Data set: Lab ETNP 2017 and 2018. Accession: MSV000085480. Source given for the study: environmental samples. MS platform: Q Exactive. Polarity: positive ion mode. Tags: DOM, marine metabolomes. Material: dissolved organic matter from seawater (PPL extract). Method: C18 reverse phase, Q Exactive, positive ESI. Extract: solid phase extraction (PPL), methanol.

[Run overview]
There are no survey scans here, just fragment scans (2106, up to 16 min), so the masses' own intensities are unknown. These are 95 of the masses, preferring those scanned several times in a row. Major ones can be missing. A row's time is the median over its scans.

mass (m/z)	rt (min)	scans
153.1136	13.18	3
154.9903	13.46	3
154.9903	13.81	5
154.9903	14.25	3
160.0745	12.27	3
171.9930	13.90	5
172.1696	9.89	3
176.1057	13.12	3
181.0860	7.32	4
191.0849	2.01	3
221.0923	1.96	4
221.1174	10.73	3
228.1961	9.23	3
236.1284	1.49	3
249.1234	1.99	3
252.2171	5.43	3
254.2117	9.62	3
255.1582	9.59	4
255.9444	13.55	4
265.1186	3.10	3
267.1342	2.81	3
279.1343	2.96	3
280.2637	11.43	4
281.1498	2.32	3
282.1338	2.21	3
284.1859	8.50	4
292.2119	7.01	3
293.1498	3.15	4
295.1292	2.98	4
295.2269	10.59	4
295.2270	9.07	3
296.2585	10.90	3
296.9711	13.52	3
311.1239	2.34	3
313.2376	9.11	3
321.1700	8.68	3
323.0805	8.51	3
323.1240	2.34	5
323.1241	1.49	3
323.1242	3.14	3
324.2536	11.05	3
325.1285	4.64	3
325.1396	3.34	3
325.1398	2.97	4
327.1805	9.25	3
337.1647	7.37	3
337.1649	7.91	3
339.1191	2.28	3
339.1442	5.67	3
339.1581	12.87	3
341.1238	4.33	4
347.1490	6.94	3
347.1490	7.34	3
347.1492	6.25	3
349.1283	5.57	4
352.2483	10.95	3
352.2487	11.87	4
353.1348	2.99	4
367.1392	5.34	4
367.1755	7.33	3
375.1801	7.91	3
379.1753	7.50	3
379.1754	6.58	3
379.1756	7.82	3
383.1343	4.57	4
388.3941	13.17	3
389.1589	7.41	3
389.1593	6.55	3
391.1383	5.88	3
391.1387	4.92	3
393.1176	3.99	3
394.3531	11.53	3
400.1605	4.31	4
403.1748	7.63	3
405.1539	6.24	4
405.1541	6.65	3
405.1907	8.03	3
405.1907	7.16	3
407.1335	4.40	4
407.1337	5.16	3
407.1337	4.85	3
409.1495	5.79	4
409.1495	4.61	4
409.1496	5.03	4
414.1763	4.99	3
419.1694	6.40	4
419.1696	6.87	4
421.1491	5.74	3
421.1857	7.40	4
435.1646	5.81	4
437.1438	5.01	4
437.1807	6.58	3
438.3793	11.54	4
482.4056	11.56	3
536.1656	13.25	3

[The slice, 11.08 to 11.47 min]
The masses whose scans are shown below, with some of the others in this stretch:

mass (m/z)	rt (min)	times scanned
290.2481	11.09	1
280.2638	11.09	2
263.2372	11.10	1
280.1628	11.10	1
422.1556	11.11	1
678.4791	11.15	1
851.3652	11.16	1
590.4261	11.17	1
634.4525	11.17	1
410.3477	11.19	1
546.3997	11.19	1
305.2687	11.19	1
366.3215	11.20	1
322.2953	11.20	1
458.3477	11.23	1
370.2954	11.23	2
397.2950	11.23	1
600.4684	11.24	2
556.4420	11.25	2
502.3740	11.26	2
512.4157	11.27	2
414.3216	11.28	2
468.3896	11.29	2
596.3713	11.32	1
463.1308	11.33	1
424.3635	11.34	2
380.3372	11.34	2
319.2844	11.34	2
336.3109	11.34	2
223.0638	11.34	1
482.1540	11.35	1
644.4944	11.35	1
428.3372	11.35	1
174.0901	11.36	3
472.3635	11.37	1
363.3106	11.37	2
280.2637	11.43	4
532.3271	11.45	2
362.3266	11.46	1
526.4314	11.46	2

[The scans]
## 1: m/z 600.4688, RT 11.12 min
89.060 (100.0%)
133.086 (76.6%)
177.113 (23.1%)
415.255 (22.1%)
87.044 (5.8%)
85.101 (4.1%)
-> Likely Polidocanol, CCCCCCCCCCCCOCCOCCOCCOCCOCCOCCOCCOCCOCCO or a close isomer (C30H62O10, [M+NH4]+). Likely class: Organooxygen compounds.
Fragment ions: 85.101 = C6H13+ | 87.044 = C4H7O2+ | 89.060 = C4H9O2+ | 133.086 = C6H13O3+ | 177.113 = C8H17O4+ | 415.255 = C18H39O10+ (C12H27N lost)

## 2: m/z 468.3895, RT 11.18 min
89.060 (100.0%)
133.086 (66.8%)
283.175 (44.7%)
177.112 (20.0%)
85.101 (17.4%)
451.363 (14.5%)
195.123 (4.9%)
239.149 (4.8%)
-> Ion C24H54NO7+, likely [M+NH4]+ of C24H50O7; structure open. Likely class: Organooxygen compounds.
Ranked candidates for C24H50O7 [M+NH4]+: Hexaethylene glycol monododecyl ether, CCCCCCCCCCCCOCCOCCOCCOCCOCCOCCO: 0.38 | CCCCCCCCCCC(C)OCCOCCOCCOCCOCCOCCO (in silico): 0.05 | not listed: 0.57
Fragment ions: 85.101 = C6H13+ | 195.123 = C8H19O5+ | 239.149 = C10H23O6+ | 283.175 = C12H27O7+ (C12H27N lost) | 451.363 = C24H51O7+ (NH3 lost)

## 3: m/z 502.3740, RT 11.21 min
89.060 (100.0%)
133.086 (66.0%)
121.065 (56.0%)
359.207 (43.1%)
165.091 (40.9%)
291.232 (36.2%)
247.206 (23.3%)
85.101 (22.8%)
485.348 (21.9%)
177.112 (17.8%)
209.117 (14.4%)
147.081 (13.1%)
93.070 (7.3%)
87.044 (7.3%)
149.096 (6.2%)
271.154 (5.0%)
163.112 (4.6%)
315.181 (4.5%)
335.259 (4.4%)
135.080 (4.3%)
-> Ion C27H52NO7+, likely [M+NH4]+ of C27H48O7; structure open. Likely class: Benzene and substituted derivatives.
Ranked candidates for C27H48O7 [M+NH4]+: CCCCCCC(C)(C)c1ccc(OCCOCCOCCOCCOCCOCCO)cc1: 0.21 | CCCCCCCCCc1ccc(OCCOCCOCCOCCOCCOCCO)cc1: 0.14 | not listed: 0.65
Fragment ions: 85.101 = C6H13+ | 87.044 = C4H7O2+ | 93.070 = C7H9+ | 121.065 = C8H9O+ | 135.080 = C9H11O+ | 147.081 = C10H11O+ | 149.096 = C10H13O+ | 163.112 = C11H15O+ | 165.091 = C10H13O2+ | 209.117 = C12H17O3+ | 247.206 = C17H27O+ | 271.154 = C14H23O5+ | 315.181 = C16H27O6+ (C11H25NO lost) | 359.207 = C18H31O7+ (C9H21N lost) | 485.348 = C27H49O7+ (NH3 lost)

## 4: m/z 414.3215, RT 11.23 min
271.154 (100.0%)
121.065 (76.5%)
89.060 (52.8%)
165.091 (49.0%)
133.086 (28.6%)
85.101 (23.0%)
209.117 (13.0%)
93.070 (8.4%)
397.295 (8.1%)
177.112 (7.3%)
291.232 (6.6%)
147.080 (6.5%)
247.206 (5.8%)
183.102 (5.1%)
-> Ion C23H44NO5+, likely [M+NH4]+ of C23H40O5; structure open.
Fragment ions: 85.101 = C6H13+ | 93.070 = C7H9+ | 121.065 = C8H9O+ | 147.080 = C10H11O+ | 165.091 = C10H13O2+ | 183.102 = C10H15O3+ | 209.117 = C12H17O3+ | 271.154 = C14H23O5+ (C9H21N lost) | 397.295 = C23H41O5+ (NH3 lost)

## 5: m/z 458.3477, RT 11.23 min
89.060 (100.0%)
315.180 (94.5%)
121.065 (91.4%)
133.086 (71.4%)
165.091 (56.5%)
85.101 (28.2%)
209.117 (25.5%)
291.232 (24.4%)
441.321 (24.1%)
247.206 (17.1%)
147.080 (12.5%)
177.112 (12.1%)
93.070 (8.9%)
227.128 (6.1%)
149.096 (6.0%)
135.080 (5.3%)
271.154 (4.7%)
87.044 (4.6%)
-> Ion C25H48NO6+, likely [M+NH4]+ of C25H44O6; structure open. Likely class: Benzene and substituted derivatives.
Ranked candidates for C25H44O6 [M+NH4]+: CCCCCCC(C)(C)c1ccc(OCCOCCOCCOCCOCCO)cc1: 0.28 | CCCCCCCCCc1ccc(OCCOCCOCCOCCOCCO)cc1: 0.14 | not listed: 0.58
Fragment ions: 85.101 = C6H13+ | 87.044 = C4H7O2+ | 93.070 = C7H9+ | 121.065 = C8H9O+ | 135.080 = C9H11O+ | 147.080 = C10H11O+ | 149.096 = C10H13O+ | 165.091 = C10H13O2+ | 209.117 = C12H17O3+ | 227.128 = C12H19O4+ | 247.206 = C17H27O+ | 271.154 = C14H23O5+ (C11H25NO lost) | 315.180 = C16H27O6+ (C9H21N lost) | 441.321 = C25H45O6+ (NH3 lost)

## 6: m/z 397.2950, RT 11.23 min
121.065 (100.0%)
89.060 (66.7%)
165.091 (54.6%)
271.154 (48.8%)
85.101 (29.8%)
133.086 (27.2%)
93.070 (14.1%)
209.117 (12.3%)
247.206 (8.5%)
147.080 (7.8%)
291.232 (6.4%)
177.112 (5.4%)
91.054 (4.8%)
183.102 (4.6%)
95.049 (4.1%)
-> Appears at about the same time as scan 4, and the two masses fit one molecule, C23H40O5, as [M+NH4]+ there and [M+H]+ here. That would make the ion C23H41O5+.
Ranked candidates for C23H40O5 [M+H]+: CCCCCCC(C)(C)c1ccc(OCCOCCOCCOCCO)cc1: 0.25 | nonoxynol 4, CCCCCCCCCc1ccc(OCCOCCOCCOCCO)cc1: 0.19 | not listed: 0.56
Fragment ions: 85.101 = C6H13+ | 91.054 = C7H7+ | 93.070 = C7H9+ | 95.049 = C6H7O+ | 121.065 = C8H9O+ | 147.080 = C10H11O+ | 165.091 = C10H13O2+ | 183.102 = C10H15O3+ | 209.117 = C12H17O3+ (C11H24O2 lost) | 247.206 = C17H27O+ (C6H14O4 lost) | 271.154 = C14H23O5+ (C9H18 lost) | 291.232 = C19H31O2+ (C4H10O3 lost)

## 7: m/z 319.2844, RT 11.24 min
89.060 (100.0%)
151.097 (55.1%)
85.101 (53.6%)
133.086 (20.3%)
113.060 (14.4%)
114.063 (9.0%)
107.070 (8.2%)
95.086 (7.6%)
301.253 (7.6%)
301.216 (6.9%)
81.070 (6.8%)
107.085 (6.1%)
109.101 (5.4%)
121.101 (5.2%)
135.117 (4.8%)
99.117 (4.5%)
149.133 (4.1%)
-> Likely Triethylene Glycol Monododecyl Ether, CCCCCCCCCCCCOCCOCCOCCO or a close isomer (C18H38O4, [M+H]+). Likely class: Organooxygen compounds.
Fragment ions: 81.070 = C6H9+ | 85.101 = C6H13+ | 95.086 = C7H11+ | 99.117 = C7H15+ | 107.070 = C4H11O3+ | 107.085 = C8H11+ | 109.101 = C8H13+ | 113.060 = C6H9O2+ | 121.101 = C9H13+ | 135.117 = C10H15+ | 149.133 = C11H17+ | 151.097 = C6H15O4+ (C12H24 lost)

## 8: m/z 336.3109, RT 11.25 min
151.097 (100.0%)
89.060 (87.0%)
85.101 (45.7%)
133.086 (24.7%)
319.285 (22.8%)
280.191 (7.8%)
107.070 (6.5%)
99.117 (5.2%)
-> Appears at about the same time as scan 7, and the two masses fit one molecule, C18H38O4, as [M+H]+ there and [M+NH4]+ here. Likely Triethylene Glycol Monododecyl Ether, CCCCCCCCCCCCOCCOCCOCCO or a close isomer (C18H38O4, [M+NH4]+). Likely class: Organooxygen compounds.
Fragment ions: 85.101 = C6H13+ | 99.117 = C7H15+ | 107.070 = C4H11O3+ | 151.097 = C6H15O4+ (C12H27N lost) | 319.285 = C18H39O4+ (NH3 lost)

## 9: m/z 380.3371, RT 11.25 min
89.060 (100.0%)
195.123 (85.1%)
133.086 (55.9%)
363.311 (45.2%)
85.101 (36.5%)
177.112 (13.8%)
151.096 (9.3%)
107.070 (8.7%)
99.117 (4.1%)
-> Likely 3,6,9,12-Tetraoxatetracosan-1-ol, CCCCCCCCCCCCOCCOCCOCCOCCO or a close isomer (C20H42O5, [M+NH4]+). Likely class: Organooxygen compounds.
Fragment ions: 85.101 = C6H13+ | 99.117 = C7H15+ | 107.070 = C4H11O3+ | 151.096 = C6H15O4+ | 195.123 = C8H19O5+ (C12H27N lost) | 363.311 = C20H43O5+ (NH3 lost)

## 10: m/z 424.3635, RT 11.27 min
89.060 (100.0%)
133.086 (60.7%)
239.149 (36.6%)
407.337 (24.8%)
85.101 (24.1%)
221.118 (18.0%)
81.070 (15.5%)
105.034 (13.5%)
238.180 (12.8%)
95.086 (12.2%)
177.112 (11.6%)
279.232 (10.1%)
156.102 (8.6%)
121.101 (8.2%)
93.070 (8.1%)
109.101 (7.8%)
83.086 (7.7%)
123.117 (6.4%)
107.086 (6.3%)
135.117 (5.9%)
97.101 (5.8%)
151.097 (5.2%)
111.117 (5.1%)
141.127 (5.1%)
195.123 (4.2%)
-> Likely Laureth-5, CCCCCCCCCCCCOCCOCCOCCOCCOCCO or a close isomer (C22H46O6, [M+NH4]+). Likely class: Organooxygen compounds.
Fragment ions: 81.070 = C6H9+ | 83.086 = C6H11+ | 85.101 = C6H13+ | 93.070 = C7H9+ | 95.086 = C7H11+ | 97.101 = C7H13+ | 105.034 = C7H5O+ | 107.086 = C8H11+ | 109.101 = C8H13+ | 111.117 = C8H15+ | 121.101 = C9H13+ | 123.117 = C9H15+ | 135.117 = C10H15+ | 141.127 = C9H17O+ | 151.097 = C6H15O4+ | 156.102 = C8H14NO2+ | 195.123 = C8H19O5+ | 239.149 = C10H23O6+ (C12H27N lost) | 407.337 = C22H47O6+ (NH3 lost)

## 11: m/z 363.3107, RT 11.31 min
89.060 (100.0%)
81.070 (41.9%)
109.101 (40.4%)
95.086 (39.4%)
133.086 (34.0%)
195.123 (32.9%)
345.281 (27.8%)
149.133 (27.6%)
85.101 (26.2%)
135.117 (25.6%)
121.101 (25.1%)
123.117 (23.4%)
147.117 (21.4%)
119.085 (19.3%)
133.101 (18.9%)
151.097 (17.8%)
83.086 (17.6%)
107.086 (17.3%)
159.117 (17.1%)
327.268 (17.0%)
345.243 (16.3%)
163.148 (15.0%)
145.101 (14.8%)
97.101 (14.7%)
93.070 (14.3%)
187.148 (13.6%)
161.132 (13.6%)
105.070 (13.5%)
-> Comes out with scan 9, and together they fit one molecule, C20H42O5, as [M+NH4]+ there and [M+H]+ here. So this ion is probably C20H43O5+.
Fragment ions: 81.070 = C6H9+ | 83.086 = C6H11+ | 85.101 = C6H13+ | 93.070 = C7H9+ | 95.086 = C7H11+ | 97.101 = C7H13+ | 105.070 = C8H9+ | 107.086 = C8H11+ | 109.101 = C8H13+ | 119.085 = C9H11+ | 121.101 = C9H13+ | 123.117 = C9H15+ | 133.101 = C10H13+ | 135.117 = C10H15+ | 145.101 = C11H13+ | 147.117 = C11H15+ | 149.133 = C11H17+ | 151.097 = C6H15O4+ | 159.117 = C12H15+ | 161.132 = C12H17+ | 163.148 = C12H19+ | 187.148 = C14H19+ | 195.123 = C8H19O5+ (C12H24 lost)

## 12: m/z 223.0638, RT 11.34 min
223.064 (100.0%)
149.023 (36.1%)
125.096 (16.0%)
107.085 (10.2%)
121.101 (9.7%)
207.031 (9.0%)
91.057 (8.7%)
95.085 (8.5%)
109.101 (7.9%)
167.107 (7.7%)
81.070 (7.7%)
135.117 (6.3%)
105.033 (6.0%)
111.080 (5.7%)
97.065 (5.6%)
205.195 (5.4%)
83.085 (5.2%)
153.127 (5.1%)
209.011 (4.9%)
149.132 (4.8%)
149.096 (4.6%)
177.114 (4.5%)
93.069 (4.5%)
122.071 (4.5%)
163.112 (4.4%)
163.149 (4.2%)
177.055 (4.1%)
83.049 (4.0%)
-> Low-mass fragments fit 125.096 C8H13O+, 122.071 C6H8N3+, 111.080 C7H11O+, 107.085 C8H11+, 105.033 C7H5O+, 97.065 C6H9O+, 95.085 C7H11+, 93.069 C7H9+, 83.085 C6H11+, 83.049 C5H7O+, 81.070 C6H9+.

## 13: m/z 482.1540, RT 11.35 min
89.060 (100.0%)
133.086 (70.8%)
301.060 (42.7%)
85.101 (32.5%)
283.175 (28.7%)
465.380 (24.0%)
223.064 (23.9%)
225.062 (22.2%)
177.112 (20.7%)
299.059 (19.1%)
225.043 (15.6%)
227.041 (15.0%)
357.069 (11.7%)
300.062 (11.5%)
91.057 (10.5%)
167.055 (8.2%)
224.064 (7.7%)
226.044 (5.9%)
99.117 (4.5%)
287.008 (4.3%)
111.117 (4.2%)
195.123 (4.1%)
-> Reads as siloxane background ion. This scan alone may not settle the call.

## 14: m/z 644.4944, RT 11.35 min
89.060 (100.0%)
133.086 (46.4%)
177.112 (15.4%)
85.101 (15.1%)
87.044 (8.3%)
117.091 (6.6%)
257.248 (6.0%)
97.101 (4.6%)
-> [M+NH4]+ of C32H66O11; a weak lead is CCCCCCCCCCCCOCCOCCOCCOCCOCCOCCOCCOCCOCCOCCO or something close to it. Likely class: Organooxygen compounds.
Fragment ions: 85.101 = C6H13+ | 87.044 = C4H7O2+ | 89.060 = C4H9O2+ | 97.101 = C7H13+ | 117.091 = C6H13O2+ | 133.086 = C6H13O3+ | 177.112 = C8H17O4+ | 257.248 = C16H33O2+

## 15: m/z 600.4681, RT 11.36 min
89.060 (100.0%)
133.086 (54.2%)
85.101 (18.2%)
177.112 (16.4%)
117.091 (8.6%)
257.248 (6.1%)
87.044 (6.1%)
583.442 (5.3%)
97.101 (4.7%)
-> [M+NH4]+ of C30H62O10; a weak lead is CCCCCCCCCCOCC(C)OCC(C)OCCOCCOCCOCCOCCOCCOCCO or something close to it. Likely class: Organooxygen compounds.
Fragment ions: 85.101 = C6H13+ | 87.044 = C4H7O2+ | 89.060 = C4H9O2+ | 97.101 = C7H13+ | 117.091 = C6H13O2+ | 133.086 = C6H13O3+ | 177.112 = C8H17O4+ | 257.248 = C16H33O2+ | 583.442 = C30H63O10+ (NH3 lost)

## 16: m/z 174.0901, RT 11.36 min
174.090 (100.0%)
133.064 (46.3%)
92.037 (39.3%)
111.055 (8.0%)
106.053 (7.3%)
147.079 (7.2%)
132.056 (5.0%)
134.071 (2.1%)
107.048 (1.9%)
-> Neutral losses: HCN to 147.079. Low-mass fragments fit 132.056 C7H6N3+.

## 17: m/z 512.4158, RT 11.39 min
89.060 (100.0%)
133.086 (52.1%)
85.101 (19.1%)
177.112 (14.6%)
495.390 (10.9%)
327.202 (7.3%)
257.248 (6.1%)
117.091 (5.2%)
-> Likely Dodecylheptaglycol, CCCCCCCCCCCCOCCOCCOCCOCCOCCOCCOCCO or a close isomer (C26H54O8, [M+NH4]+). Likely class: Organooxygen compounds.
Fragment ions: 85.101 = C6H13+ | 89.060 = C4H9O2+ | 117.091 = C6H13O2+ | 133.086 = C6H13O3+ | 177.112 = C8H17O4+ | 257.248 = C16H33O2+ | 327.202 = C14H31O8+ (C12H27N lost) | 495.390 = C26H55O8+ (NH3 lost)

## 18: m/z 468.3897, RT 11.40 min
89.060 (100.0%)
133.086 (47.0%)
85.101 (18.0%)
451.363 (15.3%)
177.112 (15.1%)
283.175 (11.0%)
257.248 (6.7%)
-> Ion C24H54NO7+, likely [M+NH4]+ of C24H50O7; structure open. Likely class: Organooxygen compounds.
Ranked candidates for C24H50O7 [M+NH4]+: Hexaethylene glycol monododecyl ether, CCCCCCCCCCCCOCCOCCOCCOCCOCCOCCO: 0.38 | CCCCCCCCCCC(C)OCCOCCOCCOCCOCCOCCO (in silico): 0.05 | not listed: 0.57
Fragment ions: 85.101 = C6H13+ | 257.248 = C16H33O2+ | 283.175 = C12H27O7+ (C12H27N lost) | 451.363 = C24H51O7+ (NH3 lost)

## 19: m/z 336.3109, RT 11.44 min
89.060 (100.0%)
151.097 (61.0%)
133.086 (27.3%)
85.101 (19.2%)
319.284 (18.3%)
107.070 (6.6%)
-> Appears at about the same time as scan 7, and together they fit one molecule, C18H38O4, as [M+H]+ there and [M+NH4]+ here. Likely Triethylene Glycol Monododecyl Ether, CCCCCCCCCCCCOCCOCCOCCO or a close isomer (C18H38O4, [M+NH4]+). Likely class: Organooxygen compounds.
Fragment ions: 85.101 = C6H13+ | 107.070 = C4H11O3+ | 151.097 = C6H15O4+ (C12H27N lost) | 319.284 = C18H39O4+ (NH3 lost)

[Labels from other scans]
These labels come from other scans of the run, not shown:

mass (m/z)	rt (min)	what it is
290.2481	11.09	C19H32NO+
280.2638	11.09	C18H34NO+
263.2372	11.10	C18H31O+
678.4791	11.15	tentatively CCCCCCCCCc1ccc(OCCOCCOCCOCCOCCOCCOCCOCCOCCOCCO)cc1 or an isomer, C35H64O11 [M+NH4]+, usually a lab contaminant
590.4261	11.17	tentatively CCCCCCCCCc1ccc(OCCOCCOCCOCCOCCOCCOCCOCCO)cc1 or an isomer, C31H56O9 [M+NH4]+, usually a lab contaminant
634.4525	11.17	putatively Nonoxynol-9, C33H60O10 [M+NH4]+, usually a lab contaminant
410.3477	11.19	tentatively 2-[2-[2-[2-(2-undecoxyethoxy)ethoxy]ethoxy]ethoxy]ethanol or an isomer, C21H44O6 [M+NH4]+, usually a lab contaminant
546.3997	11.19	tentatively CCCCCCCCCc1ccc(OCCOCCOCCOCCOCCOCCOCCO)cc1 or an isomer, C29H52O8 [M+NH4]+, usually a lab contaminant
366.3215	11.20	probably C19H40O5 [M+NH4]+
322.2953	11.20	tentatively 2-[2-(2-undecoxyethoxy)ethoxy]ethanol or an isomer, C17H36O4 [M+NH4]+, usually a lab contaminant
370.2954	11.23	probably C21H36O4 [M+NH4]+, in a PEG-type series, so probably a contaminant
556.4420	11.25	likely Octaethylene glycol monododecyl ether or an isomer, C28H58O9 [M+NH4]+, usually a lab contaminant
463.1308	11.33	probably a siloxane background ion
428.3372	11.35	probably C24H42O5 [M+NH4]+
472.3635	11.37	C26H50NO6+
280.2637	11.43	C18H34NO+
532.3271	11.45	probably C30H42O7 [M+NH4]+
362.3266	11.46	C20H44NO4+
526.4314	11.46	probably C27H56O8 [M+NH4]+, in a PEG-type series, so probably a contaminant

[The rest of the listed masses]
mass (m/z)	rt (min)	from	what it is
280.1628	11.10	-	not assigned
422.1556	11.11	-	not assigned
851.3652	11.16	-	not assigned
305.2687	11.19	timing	probably [M+H]+ of the molecule that gives 322.2953 (tentatively 2-[2-(2-undecoxyethoxy)ethoxy]ethanol or an isomer), usually a lab contaminant
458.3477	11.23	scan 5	probably C25H44O6 [M+NH4]+, in a PEG-type series, so probably a contaminant
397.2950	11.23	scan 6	probably C23H40O5 [M+H]+
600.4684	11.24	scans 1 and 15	likely Polidocanol or an isomer, C30H62O10 [M+NH4]+, usually a lab contaminant
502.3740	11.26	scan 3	probably C27H48O7 [M+NH4]+, in a PEG-type series, so probably a contaminant
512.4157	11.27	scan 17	likely Dodecylheptaglycol or an isomer, C26H54O8 [M+NH4]+, usually a lab contaminant
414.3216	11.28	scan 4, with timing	probably [M+NH4]+ of the molecule that gives 397.2950 (C23H40O5)
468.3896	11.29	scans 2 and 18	probably C24H50O7 [M+NH4]+, in a PEG-type series, so probably a contaminant
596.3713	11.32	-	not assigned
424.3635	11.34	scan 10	likely Laureth-5 or an isomer, C22H46O6 [M+NH4]+, usually a lab contaminant
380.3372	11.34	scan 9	likely 3,6,9,12-Tetraoxatetracosan-1-ol or an isomer, C20H42O5 [M+NH4]+, usually a lab contaminant
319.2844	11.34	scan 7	likely Triethylene Glycol Monododecyl Ether or an isomer, C18H38O4 [M+H]+, usually a lab contaminant
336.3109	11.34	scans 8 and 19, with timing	probably [M+NH4]+ of the molecule that gives 319.2844 (likely Triethylene Glycol Monododecyl Ether or an isomer), usually a lab contaminant
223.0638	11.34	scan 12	not assigned
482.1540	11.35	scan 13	probably a siloxane background ion
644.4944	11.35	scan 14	tentatively CCCCCCCCCCCCOCCOCCOCCOCCOCCOCCOCCOCCOCCOCCO or an isomer, C32H66O11 [M+NH4]+, usually a lab contaminant
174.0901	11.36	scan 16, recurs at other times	not assigned (perhaps background, or a peak's tail)
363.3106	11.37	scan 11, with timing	probably [M+H]+ of the molecule that gives 380.3372 (likely 3,6,9,12-Tetraoxatetracosan-1-ol or an isomer), usually a lab contaminant

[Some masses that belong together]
- At 11.20 min, 2 masses probably come from one molecule, tentatively 2-[2-(2-undecoxyethoxy)ethoxy]ethanol or an isomer (C17H36O4), usually a lab contaminant: 322.2953 [M+NH4]+ and 305.2687 [M+H]+.
- At 11.23 min, 2 masses probably come from one molecule, C23H40O5: 397.2950 [M+H]+ and 414.3216 [M+NH4]+.
- At 11.34 min, 2 masses probably come from one molecule, likely 3,6,9,12-Tetraoxatetracosan-1-ol or an isomer (C20H42O5), usually a lab contaminant: 380.3372 [M+NH4]+ and 363.3106 [M+H]+.
- At 11.34 min, 2 masses probably come from one molecule, likely Triethylene Glycol Monododecyl Ether or an isomer (C18H38O4), usually a lab contaminant: 319.2844 [M+H]+ and 336.3109 [M+NH4]+.